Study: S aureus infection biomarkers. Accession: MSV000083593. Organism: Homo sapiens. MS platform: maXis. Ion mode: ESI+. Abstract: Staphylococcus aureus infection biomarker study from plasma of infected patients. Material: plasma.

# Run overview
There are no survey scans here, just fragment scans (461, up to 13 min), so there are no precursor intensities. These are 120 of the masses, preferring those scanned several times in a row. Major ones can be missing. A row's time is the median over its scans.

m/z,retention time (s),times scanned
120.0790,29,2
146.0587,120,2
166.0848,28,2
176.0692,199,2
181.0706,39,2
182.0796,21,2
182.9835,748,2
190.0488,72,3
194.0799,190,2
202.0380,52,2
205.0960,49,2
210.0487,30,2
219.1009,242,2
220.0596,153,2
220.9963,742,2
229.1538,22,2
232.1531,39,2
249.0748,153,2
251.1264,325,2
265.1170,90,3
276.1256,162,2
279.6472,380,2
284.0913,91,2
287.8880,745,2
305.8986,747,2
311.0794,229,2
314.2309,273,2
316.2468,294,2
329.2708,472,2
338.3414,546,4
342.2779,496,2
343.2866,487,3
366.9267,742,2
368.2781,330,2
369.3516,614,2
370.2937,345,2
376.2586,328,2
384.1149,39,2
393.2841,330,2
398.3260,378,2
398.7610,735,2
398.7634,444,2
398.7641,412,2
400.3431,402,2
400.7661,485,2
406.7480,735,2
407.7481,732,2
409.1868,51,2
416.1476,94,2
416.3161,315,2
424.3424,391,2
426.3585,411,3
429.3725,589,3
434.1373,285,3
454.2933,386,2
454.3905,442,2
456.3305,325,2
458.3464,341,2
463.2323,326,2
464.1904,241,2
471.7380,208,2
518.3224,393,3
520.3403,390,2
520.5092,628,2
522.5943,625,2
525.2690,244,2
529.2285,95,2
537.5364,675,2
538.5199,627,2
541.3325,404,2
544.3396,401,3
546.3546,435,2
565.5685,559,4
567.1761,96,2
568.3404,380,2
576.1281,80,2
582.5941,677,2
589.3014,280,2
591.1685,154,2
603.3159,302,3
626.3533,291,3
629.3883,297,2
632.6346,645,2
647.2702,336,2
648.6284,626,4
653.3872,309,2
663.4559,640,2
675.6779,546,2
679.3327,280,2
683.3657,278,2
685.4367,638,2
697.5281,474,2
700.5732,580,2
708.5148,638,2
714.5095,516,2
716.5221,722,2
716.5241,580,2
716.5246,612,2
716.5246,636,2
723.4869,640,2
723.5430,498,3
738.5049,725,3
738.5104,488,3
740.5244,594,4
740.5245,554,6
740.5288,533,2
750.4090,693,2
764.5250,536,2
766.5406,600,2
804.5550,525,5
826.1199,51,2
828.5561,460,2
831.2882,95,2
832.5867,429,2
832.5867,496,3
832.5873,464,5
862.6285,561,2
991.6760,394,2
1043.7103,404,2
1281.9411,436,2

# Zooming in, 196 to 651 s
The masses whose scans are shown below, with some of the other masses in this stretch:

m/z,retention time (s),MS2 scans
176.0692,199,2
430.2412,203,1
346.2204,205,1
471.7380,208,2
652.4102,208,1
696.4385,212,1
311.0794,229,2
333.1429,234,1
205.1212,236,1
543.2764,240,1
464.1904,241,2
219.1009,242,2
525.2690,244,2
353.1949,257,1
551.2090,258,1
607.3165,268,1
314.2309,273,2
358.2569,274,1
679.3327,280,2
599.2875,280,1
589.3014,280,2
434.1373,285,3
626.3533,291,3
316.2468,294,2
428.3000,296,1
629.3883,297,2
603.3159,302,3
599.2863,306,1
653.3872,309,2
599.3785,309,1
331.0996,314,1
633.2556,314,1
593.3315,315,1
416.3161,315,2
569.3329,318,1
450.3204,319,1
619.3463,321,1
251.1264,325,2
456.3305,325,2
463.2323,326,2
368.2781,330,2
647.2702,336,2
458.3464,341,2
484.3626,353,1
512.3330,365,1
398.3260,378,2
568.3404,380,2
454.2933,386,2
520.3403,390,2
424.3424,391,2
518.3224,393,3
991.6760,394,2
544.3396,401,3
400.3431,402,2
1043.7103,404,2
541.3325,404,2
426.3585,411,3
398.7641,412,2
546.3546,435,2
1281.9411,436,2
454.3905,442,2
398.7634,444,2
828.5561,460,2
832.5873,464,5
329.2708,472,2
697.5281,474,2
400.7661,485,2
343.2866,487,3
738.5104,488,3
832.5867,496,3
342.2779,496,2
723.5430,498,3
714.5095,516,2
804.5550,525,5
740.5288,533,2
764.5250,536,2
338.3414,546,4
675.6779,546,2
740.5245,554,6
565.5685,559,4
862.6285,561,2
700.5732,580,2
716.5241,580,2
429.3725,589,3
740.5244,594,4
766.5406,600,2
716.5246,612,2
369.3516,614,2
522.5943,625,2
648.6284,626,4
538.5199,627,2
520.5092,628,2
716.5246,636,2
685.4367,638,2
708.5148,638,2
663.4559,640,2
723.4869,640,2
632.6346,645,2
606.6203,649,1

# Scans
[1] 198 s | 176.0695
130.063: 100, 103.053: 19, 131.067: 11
[M+H]+ of C10H9NO2, probably Indole-3-acetic acid, O=C(O)Cc1c[nH]c2ccccc12. Class: Indoles and derivatives.
Chance of each structure for C10H9NO2 [M+H]+:
  0.71 Indole-3-acetic acid, O=C(O)Cc1c[nH]c2ccccc12
  0.29 something else
Fragment ions:
  130.063: C9H8N+ indolylmethyl (quinolinium)
  103.053: C8H7+ (C2H3NO2 lost)

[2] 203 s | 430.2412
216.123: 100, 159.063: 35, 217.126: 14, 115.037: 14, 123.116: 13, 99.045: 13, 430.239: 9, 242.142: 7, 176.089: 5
[M+H]+ of C21H35NO8, probably COC(=O)CCC(=O)OCCN1C(C)(C)CC(OC(=O)CCC(=O)OC)CC1(C)C. Class: Carboxylic acids and derivatives.
Chance of each structure for C21H35NO8 [M+H]+:
  0.77 COC(=O)CCC(=O)OCCN1C(C)(C)CC(OC(=O)CCC(=O)OC)CC1(C)C
  0.23 something else
Fragment ions:
  430.239: C21H36NO8+ (precursor)
  216.123: C10H18NO4+
  176.089: C7H14NO4+
  159.063: C7H11O4+
  123.116: C9H15+
  115.037: C5H7O3+
  99.045: C5H7O2+

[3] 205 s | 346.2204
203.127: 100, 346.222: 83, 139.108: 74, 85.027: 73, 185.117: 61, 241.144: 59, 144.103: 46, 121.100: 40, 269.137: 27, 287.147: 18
Probably CAR 10:1;O2, C17H31NO6, as [M+H]+.
Fragment ions:
  346.222: C17H32NO6+ (precursor)
  287.147: C14H23O6+ (C3H9N lost)
  269.137: C14H21O5+
  203.127: C10H19O4+ (C7H13NO2 lost)
  185.117: C10H17O3+ (C7H15NO3 lost)
  121.100: C9H13+
  85.027: C4H5O2+

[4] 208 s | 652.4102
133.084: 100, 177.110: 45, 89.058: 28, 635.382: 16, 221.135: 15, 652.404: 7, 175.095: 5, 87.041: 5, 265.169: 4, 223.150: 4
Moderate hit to HO-PEG14-OH, OCCOCCOCCOCCOCCOCCOCCOCCOCCOCCOCCOCCOCCOCCO; C28H58O15 as [M+NH4]+. The formula is firmer than the structure.
Fragment ions:
  652.404: C28H62NO15+ (precursor)
  221.135: C10H21O5+
  177.110: C8H17O4+
  175.095: C8H15O4+
  133.084: C6H13O3+
  89.058: C4H9O2+

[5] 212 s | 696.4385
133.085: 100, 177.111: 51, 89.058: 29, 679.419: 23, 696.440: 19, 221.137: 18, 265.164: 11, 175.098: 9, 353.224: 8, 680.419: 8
[M+NH4]+ of C30H62O16; best candidate, uncertain: HO-PEG15-OH, OCCOCCOCCOCCOCCOCCOCCOCCOCCOCCOCCOCCOCCOCCOCCO. Class: Organooxygen compounds.
Chance of each structure for C30H62O16 [M+NH4]+:
  0.69 HO-PEG15-OH, OCCOCCOCCOCCOCCOCCOCCOCCOCCOCCOCCOCCOCCOCCOCCO
  0.31 something else
Fragment ions:
  696.440: C30H66NO16+ (precursor)
  353.224: C27H29+
  265.164: C12H25O6+
  221.137: C10H21O5+
  177.111: C8H17O4+
  133.085: C6H13O3+
  89.058: C4H9O2+

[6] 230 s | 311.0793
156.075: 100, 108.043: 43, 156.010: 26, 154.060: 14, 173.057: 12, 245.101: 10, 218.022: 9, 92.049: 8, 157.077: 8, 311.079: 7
[M+H]+ of C12H14N4O4S, probably Sulfadimethoxine, COc1cc(NS(=O)(=O)c2ccc(N)cc2)nc(OC)n1. Class: Benzene and substituted derivatives.
Chance of each structure for C12H14N4O4S [M+H]+:
  0.78 Sulfadimethoxine, COc1cc(NS(=O)(=O)c2ccc(N)cc2)nc(OC)n1
  0.09 sulphamoprine, COc1cc(OC)nc(NS(=O)(=O)c2ccc(N)cc2)n1
  0.05 Sulfadoxine, COc1ncnc(NS(=O)(=O)c2ccc(N)cc2)c1OC
  0.08 something else
Fragment ions:
  311.079: C12H15N4O4S+ (precursor)
  245.101: C12H13N4O2+ (H2O2S lost)
  218.022: C6H8N3O4S+ (C6H7N lost)
  156.075: C6H10N3O2+ (C6H5NO2S lost)
  156.010: C6H6NO2S+ (C6H9N3O2 lost)
  154.060: C6H8N3O2+ (C6H7NO2S lost)
  108.043: C6H6NO+
  92.049: C6H6N+

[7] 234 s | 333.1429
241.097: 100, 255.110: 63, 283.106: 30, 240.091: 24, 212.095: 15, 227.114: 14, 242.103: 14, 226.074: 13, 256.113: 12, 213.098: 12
Ion C17H21N2O5+, likely [M+H]+ of C17H20N2O5; structure open.
Fragment ions:
  283.106: C16H15N2O3+
  255.110: C15H15N2O2+ (C2H6O3 lost)
  241.097: C14H13N2O2+ (C3H8O3 lost)

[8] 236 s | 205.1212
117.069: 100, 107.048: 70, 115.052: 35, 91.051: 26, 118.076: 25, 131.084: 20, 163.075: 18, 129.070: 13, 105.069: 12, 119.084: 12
[M+H-H2O]+ of C13H18O3, probably 2-Hydroxyibuprofen, CC(C(=O)O)c1ccc(CC(C)(C)O)cc1. Class: Phenylpropanoic acids.
Chance of each structure for C13H18O3 [M+H-H2O]+:
  0.89 2-Hydroxyibuprofen, CC(C(=O)O)c1ccc(CC(C)(C)O)cc1
  0.11 something else
Fragment ions:
  163.075: C10H11O2+ (C3H6 lost)
  131.084: C10H11+ (C3H6O2 lost)
  129.070: C10H9+ (C3H8O2 lost)
  119.084: C9H11+ (C4H6O2 lost)
  117.069: C9H9+ (C4H8O2 lost)
  115.052: C9H7+ (C4H10O2 lost)
  107.048: C7H7O+ (C6H10O lost)
  105.069: C8H9+ (C5H8O2 lost)

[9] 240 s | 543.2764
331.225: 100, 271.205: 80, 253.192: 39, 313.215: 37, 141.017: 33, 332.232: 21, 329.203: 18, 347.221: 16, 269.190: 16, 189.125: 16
Ion C27H43O11+, likely [M+H]+ of C27H42O11; structure open. Class: Steroids and steroid derivatives.
Chance of each structure for C27H42O11 [M+H]+:
  0.23 CC12CCC(OC3OC(C(=O)O)C(O)C(O)C3O)CC1CCC1C2C(=O)CC2(C)C1CCC2(O)C(O)CO
  0.13 Cortolone-3-glucuronide, CC12CC(OC3OC(C(=O)O)C(O)C(O)C3O)CCC1CCC1C2C(=O)CC2(C)C1CCC2(O)C(O)CO
  0.05 CC12CCC(O)CC1CCC1C2C(O)CC2(C)C1CCC2(O)C(=O)COC1OC(C(=O)O)C(O)C(O)C1O
  0.59 something else
Fragment ions:
  347.221: C21H31O4+ (C6H12O7 lost)
  331.225: C21H31O3+
  313.215: C21H29O2+
  271.205: C19H27O+
  269.190: C19H25O+
  253.192: C19H25+
  189.125: C13H17O+
  141.017: C6H5O4+

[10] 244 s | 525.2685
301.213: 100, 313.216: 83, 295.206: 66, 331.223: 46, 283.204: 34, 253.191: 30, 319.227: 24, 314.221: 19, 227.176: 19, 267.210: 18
Ion C27H41O10+, likely [M+H]+ of C27H40O10; structure open. Class: Steroids and steroid derivatives.
Chance of each structure for C27H40O10 [M+H]+:
  0.08 CC12CC(=O)C3C(CCC4CC(O)CCC43C)C1CCC2C(=O)COC1OC(C(=O)O)C(O)C(O)C1O
  0.07 CC12CC(=O)C3C(CCC4CC(OC5OC(C(=O)O)C(O)C(O)C5O)CCC43C)C1CCC2C(=O)CO
  0.03 CC12CCC(=O)CC1CCC1C2CCC2(C)C1CCC2(O)C(=O)COC1OC(C(=O)O)C(O)C(O)C1O (in silico)
  0.82 something else
Fragment ions:
  331.223: C21H31O3+ (C6H10O7 lost)
  319.227: C20H31O3+
  313.216: C21H29O2+
  301.213: C20H29O2+
  283.204: C20H27O+
  267.210: C20H27+
  253.191: C19H25+
  227.176: C17H23+

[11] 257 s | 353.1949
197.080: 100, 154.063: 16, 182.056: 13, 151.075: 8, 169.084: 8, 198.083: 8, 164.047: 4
Ion C19H29O6+, likely [M+H]+ of C19H28O6; structure open.
Chance of each structure for C19H28O6 [M+H]+:
  0.48 COC1=C(OC)C(=O)C(CCCCCCCCCC(=O)O)=C(C)C1=O
  0.52 something else
Fragment ions:
  197.080: C10H13O4+ (C9H16O2 lost)
  169.084: C9H13O3+ (C10H16O3 lost)
  151.075: C9H11O2+

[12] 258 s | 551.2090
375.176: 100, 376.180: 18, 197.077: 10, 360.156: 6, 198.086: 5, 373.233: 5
Tentative composition C25H36NaO12+. A better scan would help confirm this.
Fragment ions:
  375.176: C19H28NaO6+ (C6H8O6 lost)
  197.077: C8H14NaO4+

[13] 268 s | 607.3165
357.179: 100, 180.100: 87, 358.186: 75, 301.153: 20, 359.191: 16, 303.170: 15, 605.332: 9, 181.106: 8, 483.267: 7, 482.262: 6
Ion C33H43N4O7+, likely [M+H]+ of C33H42N4O7; structure open. Class: Tetrapyrroles and derivatives. A better scan would help confirm this.
Fragment ions:
  301.153: C17H21N2O3+
  180.100: C10H14NO2+

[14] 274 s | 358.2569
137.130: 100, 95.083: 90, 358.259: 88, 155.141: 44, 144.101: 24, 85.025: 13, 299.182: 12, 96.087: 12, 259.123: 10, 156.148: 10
Ion C19H36NO5+, likely [M+H]+ of C19H35NO5; structure open.
Fragment ions:
  358.259: C19H36NO5+ (precursor)
  299.182: C16H27O5+ (C3H9N lost)
  155.141: C10H19O+
  144.101: C7H14NO2+
  137.130: C10H17+
  95.083: C7H11+

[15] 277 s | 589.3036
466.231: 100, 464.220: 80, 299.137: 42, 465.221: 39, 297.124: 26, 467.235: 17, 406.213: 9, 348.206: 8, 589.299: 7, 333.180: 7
Ion C33H41N4O6+, likely [M+H]+ of C33H40N4O6; structure open. Class: Tetrapyrroles and derivatives.
Fragment ions:
  589.299: C33H41N4O6+ (precursor)
  348.206: C22H26N3O+
  299.137: C17H19N2O3+

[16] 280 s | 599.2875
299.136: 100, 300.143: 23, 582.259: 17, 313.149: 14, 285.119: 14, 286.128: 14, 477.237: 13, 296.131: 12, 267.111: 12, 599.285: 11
Tentative composition C34H39N4O6+. Class: Tetrapyrroles and derivatives.
Chance of each structure for C34H38N4O6 [M+H]+:
  0.20 CN1CCC23c4c5ccc(O)c4OC2C(=NN=C2CCC4(O)C6Cc7ccc(O)c8c7C4(CCN6C)C2O8)CCC3(O)C1C5
  0.09 C=CC1=C(C)C(=Cc2[nH]c(Cc3[nH]c(C=C4NC(=O)C(C)=C4C=C)c(C)c3CCC(=O)OC)c(CCC(=O)O)c2C)NC1=O
  0.06 C=CC1=C(C)C(=O)NC1=Cc1[nH]c(Cc2[nH]c(C=C3NC(=O)C(C)=C3C=C)c(C)c2CCC(=O)OC)c(CCC(=O)O)c1C
  0.04 C=CC1=C(C)C(=Cc2[nH]c(Cc3[nH]c(C=C4NC(=O)C(C=C)=C4C)c(C)c3CCC(=O)OC)c(CCC(=O)O)c2C)NC1=O
  0.61 something else
Fragment ions:
  599.285: C34H39N4O6+ (precursor)
  582.259: C34H36N3O6+ (NH3 lost)
  300.143: C14H22NO6+
  286.128: C13H20NO6+
  267.111: C16H15N2O2+

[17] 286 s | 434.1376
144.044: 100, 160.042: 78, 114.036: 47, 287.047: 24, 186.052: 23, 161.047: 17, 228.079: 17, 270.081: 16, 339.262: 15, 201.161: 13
[M+H]+ of C20H23N3O6S; a weak lead is COC(=O)C(NC(=O)c1c(-c2ccccc2)noc1C)C1NC(C(=O)O)C(C)(C)S1 or something close to it.
Chance of each structure for C20H23N3O6S [M+H]+:
  0.25 COC(=O)C(NC(=O)c1c(-c2ccccc2)noc1C)C1NC(C(=O)O)C(C)(C)S1
  0.75 something else
Fragment ions:
  201.161: C15H21+
  160.042: C6H10NO2S+
  144.044: C9H6NO+
  114.036: C5H8NS+

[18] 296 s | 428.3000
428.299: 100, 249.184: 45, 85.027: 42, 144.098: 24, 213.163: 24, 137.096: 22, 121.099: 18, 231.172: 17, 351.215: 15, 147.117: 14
A weak lead: CAR 16:2;O2, C23H41NO6, [M+H]+.
Fragment ions:
  428.299: C23H42NO6+ (precursor)
  351.215: C20H31O5+
  249.184: C16H25O2+ (C7H17NO4 lost)
  231.172: C16H23O+
  213.163: C16H21+
  147.117: C11H15+
  137.096: C9H13O+
  121.099: C9H13+
  85.027: C4H5O2+

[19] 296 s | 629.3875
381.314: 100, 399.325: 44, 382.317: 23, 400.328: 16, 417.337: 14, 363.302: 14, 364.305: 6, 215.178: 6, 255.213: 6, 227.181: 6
Ion C33H57O11+, likely [M+H]+ of C33H56O11; structure open. Some main peaks are unassigned, so the spectrum may be mixed.

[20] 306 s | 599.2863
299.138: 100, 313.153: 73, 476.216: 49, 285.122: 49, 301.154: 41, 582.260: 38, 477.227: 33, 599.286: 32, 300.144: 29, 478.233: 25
[M+H]+ of C34H38N4O6; a weak lead is C=CC1=C(C)C(=Cc2[nH]c(Cc3[nH]c(C=C4NC(=O)C(C)=C4C=C)c(C)c3CCC(=O)O)c(CCC(=O)OC)c2C)NC1=O or something close to it. Class: Tetrapyrroles and derivatives.
Chance of each structure for C34H38N4O6 [M+H]+:
  0.10 C=CC1=C(C)C(=Cc2[nH]c(Cc3[nH]c(C=C4NC(=O)C(C)=C4C=C)c(C)c3CCC(=O)O)c(CCC(=O)OC)c2C)NC1=O
  0.04 C=CC1=C(C)C(=O)NC1=Cc1[nH]c(Cc2[nH]c(C=C3NC(=O)C(C)=C3C=C)c(C)c2CCC(=O)OC)c(CCC(=O)O)c1C
  0.86 something else
Fragment ions:
  599.286: C34H39N4O6+ (precursor)
  582.260: C34H36N3O6+ (NH3 lost)

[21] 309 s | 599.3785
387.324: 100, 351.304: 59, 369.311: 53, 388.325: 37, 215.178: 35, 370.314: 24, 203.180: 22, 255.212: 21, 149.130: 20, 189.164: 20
Ion C32H55O10+, likely [M+H]+ of C32H54O10; structure open. Class: Steroids and steroid derivatives.
Fragment ions:
  387.324: C26H43O2+
  369.311: C26H41O+
  255.212: C19H27+
  215.178: C16H23+
  203.180: C15H23+
  189.164: C14H21+
  149.130: C11H17+

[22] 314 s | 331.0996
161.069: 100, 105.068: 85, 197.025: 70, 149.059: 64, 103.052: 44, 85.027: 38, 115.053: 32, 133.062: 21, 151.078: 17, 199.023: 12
[M+H]+ of C18H18O4S, probably 4,4'-Sulfonylbis[2-(prop-2-en-1-yl)phenol], C=CCc1cc(S(=O)(=O)c2ccc(O)c(CC=C)c2)ccc1O. Class: Benzene and substituted derivatives.
Chance of each structure for C18H18O4S [M+H]+:
  0.76 4,4'-Sulfonylbis[2-(prop-2-en-1-yl)phenol], C=CCc1cc(S(=O)(=O)c2ccc(O)c(CC=C)c2)ccc1O
  0.12 1-prop-2-enoxy-4-(4-prop-2-enoxyphenyl)sulfonylbenzene, C=CCOc1ccc(S(=O)(=O)c2ccc(OCC=C)cc2)cc1
  0.12 something else
Fragment ions:
  197.025: C9H9O3S+ (C9H10O lost)
  149.059: C9H9O2+ (C9H10O2S lost)
  133.062: C9H9O+ (C9H10O3S lost)
  115.053: C9H7+
  105.068: C8H9+
  103.052: C8H7+
  85.027: C4H5O2+

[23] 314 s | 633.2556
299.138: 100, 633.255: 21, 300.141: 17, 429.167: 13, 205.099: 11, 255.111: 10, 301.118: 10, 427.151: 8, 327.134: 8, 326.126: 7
Tentative composition C33H37N4O9+.
Fragment ions:
  633.255: C33H37N4O9+ (precursor)
  326.126: C21H16N3O+
  255.111: C15H15N2O2+
  205.099: C16H13+

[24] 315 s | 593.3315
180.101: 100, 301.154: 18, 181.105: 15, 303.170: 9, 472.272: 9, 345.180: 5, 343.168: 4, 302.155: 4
[M+H]+ of C33H44N4O6; best candidate, uncertain: Urobilinogen, CCC1=C(C)C(Cc2[nH]c(Cc3[nH]c(CC4NC(=O)C(C)=C4CC)c(C)c3CCC(=O)O)c(CCC(=O)O)c2C)NC1=O. Class: Tetrapyrroles and derivatives.
Chance of each structure for C33H44N4O6 [M+H]+:
  0.62 Urobilinogen, CCC1=C(C)C(Cc2[nH]c(Cc3[nH]c(CC4NC(=O)C(C)=C4CC)c(C)c3CCC(=O)O)c(CCC(=O)O)c2C)NC1=O
  0.38 something else
Fragment ions:
  472.272: C27H38NO6+ (C6H7N3 lost)
  343.168: C24H23O2+
  180.101: C10H14NO2+

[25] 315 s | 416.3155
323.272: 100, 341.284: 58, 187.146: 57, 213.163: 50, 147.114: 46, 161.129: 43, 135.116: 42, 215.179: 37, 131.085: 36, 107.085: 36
[M+H-H2O]+ of C26H43NO4; probably Glycolithocholic acid, CC(CCC(=O)NCC(=O)O)C1CCC2C3CCC4CC(O)CCC4(C)C3CCC12C or a near isomer. Class: Steroids and steroid derivatives.
Fragment ions:
  341.284: C24H37O+ (C2H5NO2 lost)
  323.272: C24H35+ (C2H7NO3 lost)
  215.179: C16H23+
  213.163: C16H21+
  187.146: C14H19+
  135.116: C10H15+
  131.085: C10H11+
  107.085: C8H11+

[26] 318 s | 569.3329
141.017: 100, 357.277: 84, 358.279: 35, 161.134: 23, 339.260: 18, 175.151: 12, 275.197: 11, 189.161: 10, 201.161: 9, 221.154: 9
[M+H]+ of C30H48O10; a weak lead is CC(CCC(=O)O)C1CCC2C3C(O)CC4CC(OC5OC(C(=O)O)C(O)C(O)C5O)CCC4(C)C3CCC12C or something close to it. Class: Steroids and steroid derivatives.
Fragment ions:
  357.277: C24H37O2+
  275.197: C18H27O2+
  221.154: C14H21O2+
  201.161: C15H21+
  189.161: C14H21+
  141.017: C6H5O4+

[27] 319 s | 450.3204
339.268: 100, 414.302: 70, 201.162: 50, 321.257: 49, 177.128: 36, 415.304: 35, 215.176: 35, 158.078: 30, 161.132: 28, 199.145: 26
[M+H]+ of C26H43NO5, probably Glycoursodeoxycholic acid, CC(CCC(=O)NCC(=O)O)C1CCC2C3C(O)CC4CC(O)CCC4(C)C3CCC12C. Class: Steroids and steroid derivatives.
Chance of each structure for C26H43NO5 [M+H]+:
  0.81 Glycoursodeoxycholic acid, CC(CCC(=O)NCC(=O)O)C1CCC2C3C(O)CC4CC(O)CCC4(C)C3CCC12C
  0.03 glycodeoxycholic acid, CC(CCC(=O)NCC(=O)O)C1CCC2C3CCC4CC(O)CCC4(C)C3CC(O)C12C
  0.16 something else
Fragment ions:
  414.302: C26H40NO3+ (2 H2O lost)
  339.268: C24H35O+
  321.257: C24H33+
  215.176: C16H23+
  201.162: C15H21+
  199.145: C15H19+
  177.128: C12H17O+
  161.132: C12H17+
  158.078: C7H12NO3+

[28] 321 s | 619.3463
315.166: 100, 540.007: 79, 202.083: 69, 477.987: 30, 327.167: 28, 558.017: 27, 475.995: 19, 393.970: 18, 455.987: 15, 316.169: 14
Tentative composition C33H48N4NaO6+. A better scan would help confirm this.

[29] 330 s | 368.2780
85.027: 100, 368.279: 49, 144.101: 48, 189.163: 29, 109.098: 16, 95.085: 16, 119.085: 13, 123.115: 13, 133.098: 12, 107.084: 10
[M+H]+ of CAR 14:2, C21H37NO4 (rule-based lipid annotation).
Fragment ions:
  368.279: C21H38NO4+ (precursor)
  189.163: C14H21+ (C7H17NO4 lost)
  144.101: C7H14NO2+
  123.115: C9H15+
  119.085: C9H11+
  107.084: C8H11+
  95.085: C7H11+
  85.027: C4H5O2+

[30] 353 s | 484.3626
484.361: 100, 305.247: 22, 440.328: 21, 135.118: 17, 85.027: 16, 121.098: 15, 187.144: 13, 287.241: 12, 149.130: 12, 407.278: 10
Tentative composition C27H50NO6+.

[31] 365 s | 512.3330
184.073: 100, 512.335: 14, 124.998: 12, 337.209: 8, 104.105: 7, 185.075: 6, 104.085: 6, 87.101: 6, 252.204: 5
A weak lead: LPC 16:0;O, C24H50NO8P, [M+H]+.
Fragment ions:
  512.335: C24H51NO8P+ (precursor)
  337.209: C16H34O5P+ (C8H17NO3 lost)
  124.998: C2H6O4P+
  104.105: C5H14NO+

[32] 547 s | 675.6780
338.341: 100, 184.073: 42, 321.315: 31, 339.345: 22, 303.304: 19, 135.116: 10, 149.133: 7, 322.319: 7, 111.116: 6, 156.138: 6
The ion at 338.341 would be the monomer if this is a proton-bound dimer. Small ions: 149.133 C11H17+, 111.116 C8H15+. Formula candidates: C44H87N2O2+, score 0.37.

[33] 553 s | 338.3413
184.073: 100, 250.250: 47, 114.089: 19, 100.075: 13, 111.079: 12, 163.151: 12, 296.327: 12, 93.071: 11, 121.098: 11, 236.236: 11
Precursor loses C2H2O to 296.327. Formula candidates: C22H44NO+, score 0.78. Top candidate: [M+H]+ of C22H43NO. If C22H44NO+: fragments: 296.327 C20H42N+, 250.250 C17H32N+, 236.236 C16H30N+, 114.089 C6H12NO+, 111.079 C7H11O+, 100.075 C5H10NO+, 93.071 C7H9+.

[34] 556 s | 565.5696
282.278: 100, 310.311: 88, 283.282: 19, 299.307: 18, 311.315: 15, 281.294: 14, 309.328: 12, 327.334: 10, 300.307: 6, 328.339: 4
[M+H]+ of C36H72N2O2; probably N-[2-(hexadecanoylamino)ethyl]octadecanamide, CCCCCCCCCCCCCCCCCC(=O)NCCNC(=O)CCCCCCCCCCCCCCC or a near isomer. Class: Fatty Acyls.
Fragment ions:
  327.334: C20H43N2O+
  310.311: C20H40NO+
  309.328: C20H41N2+
  299.307: C18H39N2O+
  282.278: C18H36NO+
  281.294: C18H37N2+

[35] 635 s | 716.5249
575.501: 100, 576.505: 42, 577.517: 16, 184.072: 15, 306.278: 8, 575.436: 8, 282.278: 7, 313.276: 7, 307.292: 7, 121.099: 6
Tentative composition C39H75NO8P+. A better scan would help confirm this.
Fragment ions:
  577.517: C37H69O4+ (C2H6NO4P lost)
  575.501: C37H67O4+ (C2H8NO4P lost)
  575.436: C32H64O6P+ (C7H11NO2 lost)
  306.278: C20H36NO+
  282.278: C18H36NO+
  184.072: C5H15NO4P+
  121.099: C9H13+

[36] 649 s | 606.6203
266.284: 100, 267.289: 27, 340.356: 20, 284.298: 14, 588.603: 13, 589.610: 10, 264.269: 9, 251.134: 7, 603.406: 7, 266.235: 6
Ion C40H80NO2+, likely [M+H]+ of C40H79NO2; structure open.
Fragment ions:
  588.603: C40H78NO+ (H2O lost)
  340.356: C22H46NO+
  266.284: C18H36N+
  264.269: C18H34N+

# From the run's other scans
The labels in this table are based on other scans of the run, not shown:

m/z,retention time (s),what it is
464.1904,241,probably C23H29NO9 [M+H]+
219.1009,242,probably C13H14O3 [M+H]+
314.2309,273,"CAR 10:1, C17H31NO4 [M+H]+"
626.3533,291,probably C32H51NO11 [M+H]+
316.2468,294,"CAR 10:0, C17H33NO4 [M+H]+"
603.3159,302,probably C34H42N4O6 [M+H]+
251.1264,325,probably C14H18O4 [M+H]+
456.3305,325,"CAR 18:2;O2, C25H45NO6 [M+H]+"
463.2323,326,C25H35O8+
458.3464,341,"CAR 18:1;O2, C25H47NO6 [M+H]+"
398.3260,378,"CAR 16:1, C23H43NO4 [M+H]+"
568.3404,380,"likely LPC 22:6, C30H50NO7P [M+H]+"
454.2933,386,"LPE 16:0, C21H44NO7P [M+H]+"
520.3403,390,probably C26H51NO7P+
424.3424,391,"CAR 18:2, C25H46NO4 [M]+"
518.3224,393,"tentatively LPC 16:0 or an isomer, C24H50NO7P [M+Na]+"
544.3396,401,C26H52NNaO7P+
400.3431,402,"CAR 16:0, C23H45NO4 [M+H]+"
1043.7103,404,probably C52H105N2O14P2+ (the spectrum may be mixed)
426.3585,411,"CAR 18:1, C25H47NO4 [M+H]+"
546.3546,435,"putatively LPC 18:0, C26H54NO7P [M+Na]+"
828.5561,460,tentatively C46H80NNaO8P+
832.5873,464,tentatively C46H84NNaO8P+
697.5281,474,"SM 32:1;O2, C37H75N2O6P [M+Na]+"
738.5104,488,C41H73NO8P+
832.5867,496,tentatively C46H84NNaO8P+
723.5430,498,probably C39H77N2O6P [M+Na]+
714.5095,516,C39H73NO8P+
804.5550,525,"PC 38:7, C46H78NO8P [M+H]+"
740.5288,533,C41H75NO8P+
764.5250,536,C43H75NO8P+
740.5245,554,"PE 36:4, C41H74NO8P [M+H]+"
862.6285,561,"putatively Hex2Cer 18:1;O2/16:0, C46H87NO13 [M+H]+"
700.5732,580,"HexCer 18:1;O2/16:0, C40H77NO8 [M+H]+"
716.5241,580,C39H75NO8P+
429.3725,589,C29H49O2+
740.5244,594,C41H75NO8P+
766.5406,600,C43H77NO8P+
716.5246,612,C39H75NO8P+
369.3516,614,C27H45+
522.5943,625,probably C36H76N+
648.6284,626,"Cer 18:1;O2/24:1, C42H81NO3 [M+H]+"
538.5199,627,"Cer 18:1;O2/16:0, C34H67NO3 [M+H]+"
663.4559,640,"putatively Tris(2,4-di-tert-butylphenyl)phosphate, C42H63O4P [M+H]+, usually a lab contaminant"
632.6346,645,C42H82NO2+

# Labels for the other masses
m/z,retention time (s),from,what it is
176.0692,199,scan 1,"likely Indole-3-acetic acid, C10H9NO2 [M+H]+"
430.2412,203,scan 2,"likely COC(=O)CCC(=O)OCCN1C(C)(C)CC(OC(=O)CCC(=O)OC)CC1(C)C, C21H35NO8 [M+H]+, usually a lab contaminant"
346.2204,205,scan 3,"likely CAR 10:1;O2, C17H31NO6 [M+H]+"
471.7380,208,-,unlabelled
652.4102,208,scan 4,"tentatively HO-PEG14-OH or an isomer, C28H58O15 [M+NH4]+, usually a lab contaminant"
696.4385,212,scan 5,"tentatively HO-PEG15-OH, C30H62O16 [M+NH4]+, usually a lab contaminant"
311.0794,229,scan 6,"likely Sulfadimethoxine, C12H14N4O4S [M+H]+, often an added standard"
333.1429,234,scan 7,probably C17H20N2O5 [M+H]+
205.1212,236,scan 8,"likely 2-Hydroxyibuprofen, C13H18O3 [M+H-H2O]+"
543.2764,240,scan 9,probably C27H42O11 [M+H]+
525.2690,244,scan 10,probably C27H40O10 [M+H]+
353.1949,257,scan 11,probably C19H28O6 [M+H]+
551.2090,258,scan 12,tentatively C25H36NaO12+
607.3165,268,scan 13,probably C33H42N4O7 [M+H]+
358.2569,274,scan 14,probably C19H35NO5 [M+H]+
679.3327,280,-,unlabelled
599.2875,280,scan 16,tentatively C34H39N4O6+
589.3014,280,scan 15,probably C33H40N4O6 [M+H]+
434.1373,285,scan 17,"tentatively COC(=O)C(NC(=O)c1c(-c2ccccc2)noc1C)C1NC(C(=O)O)C(C)(C)S1 or an isomer, C20H23N3O6S [M+H]+"
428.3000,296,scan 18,"tentatively CAR 16:2;O2, C23H41NO6 [M+H]+"
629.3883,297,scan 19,probably C33H56O11 [M+H]+ (the spectrum may be mixed)
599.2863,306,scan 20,"tentatively C=CC1=C(C)C(=Cc2[nH]c(Cc3[nH]c(C=C4NC(=O)C(C)=C4C=C)c(C)c3CCC(=O)O)c(CCC(=O)OC)c2C)NC1=O or an isomer, C34H38N4O6 [M+H]+"
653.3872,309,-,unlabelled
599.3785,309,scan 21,probably C32H54O10 [M+H]+
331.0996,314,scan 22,"likely 4,4'-Sulfonylbis[2-(prop-2-en-1-yl)phenol], C18H18O4S [M+H]+, usually a lab contaminant"
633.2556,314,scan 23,tentatively C33H37N4O9+
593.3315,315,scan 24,"tentatively Urobilinogen, C33H44N4O6 [M+H]+"
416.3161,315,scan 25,"likely Glycolithocholic acid or an isomer, C26H43NO4 [M+H-H2O]+"
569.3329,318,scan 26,"tentatively CC(CCC(=O)O)C1CCC2C3C(O)CC4CC(OC5OC(C(=O)O)C(O)C(O)C5O)CCC4(C)C3CCC12C or an isomer, C30H48O10 [M+H]+"
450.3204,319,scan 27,"likely Glycoursodeoxycholic acid, C26H43NO5 [M+H]+"
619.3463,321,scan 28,tentatively C33H48N4NaO6+
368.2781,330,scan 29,"CAR 14:2, C21H37NO4 [M+H]+"
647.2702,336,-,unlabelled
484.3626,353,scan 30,tentatively C27H50NO6+
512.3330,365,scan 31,"tentatively LPC 16:0;O, C24H50NO8P [M+H]+"
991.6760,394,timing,probably [2M+H]+ of the molecule that gives 518.3224 (tentatively LPC 16:0 or an isomer)
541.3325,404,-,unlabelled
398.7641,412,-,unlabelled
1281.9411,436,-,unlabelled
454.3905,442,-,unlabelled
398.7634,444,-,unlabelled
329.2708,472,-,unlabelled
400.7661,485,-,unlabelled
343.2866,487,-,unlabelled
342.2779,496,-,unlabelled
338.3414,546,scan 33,unlabelled
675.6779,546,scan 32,unlabelled
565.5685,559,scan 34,"likely N-[2-(hexadecanoylamino)ethyl]octadecanamide or an isomer, C36H72N2O2 [M+H]+, usually a lab contaminant"
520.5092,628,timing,probably [M+H-H2O]+ of the molecule that gives 538.5199 (Cer 18:1;O2/16:0)
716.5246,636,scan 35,tentatively C39H75NO8P+
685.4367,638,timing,"probably [M+Na]+ of the molecule that gives 663.4559 (putatively Tris(2,4-di-tert-butylphenyl)phosphate), usually a lab contaminant"
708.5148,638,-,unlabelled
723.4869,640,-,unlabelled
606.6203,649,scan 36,probably C40H79NO2 [M+H]+

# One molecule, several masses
- At 393 s, 2 masses probably come from one molecule, tentatively LPC 16:0 or an isomer (C24H50NO7P): 518.3224 [M+Na]+ and 991.6760 [2M+H]+.
- At 627 s, 2 masses probably come from one molecule, Cer 18:1;O2/16:0 (C34H67NO3): 538.5199 [M+H]+ and 520.5092 [M+H-H2O]+.
- At 640 s, 2 masses probably come from one molecule, putatively Tris(2,4-di-tert-butylphenyl)phosphate (C42H63O4P), usually a lab contaminant: 663.4559 [M+H]+ and 685.4367 [M+Na]+.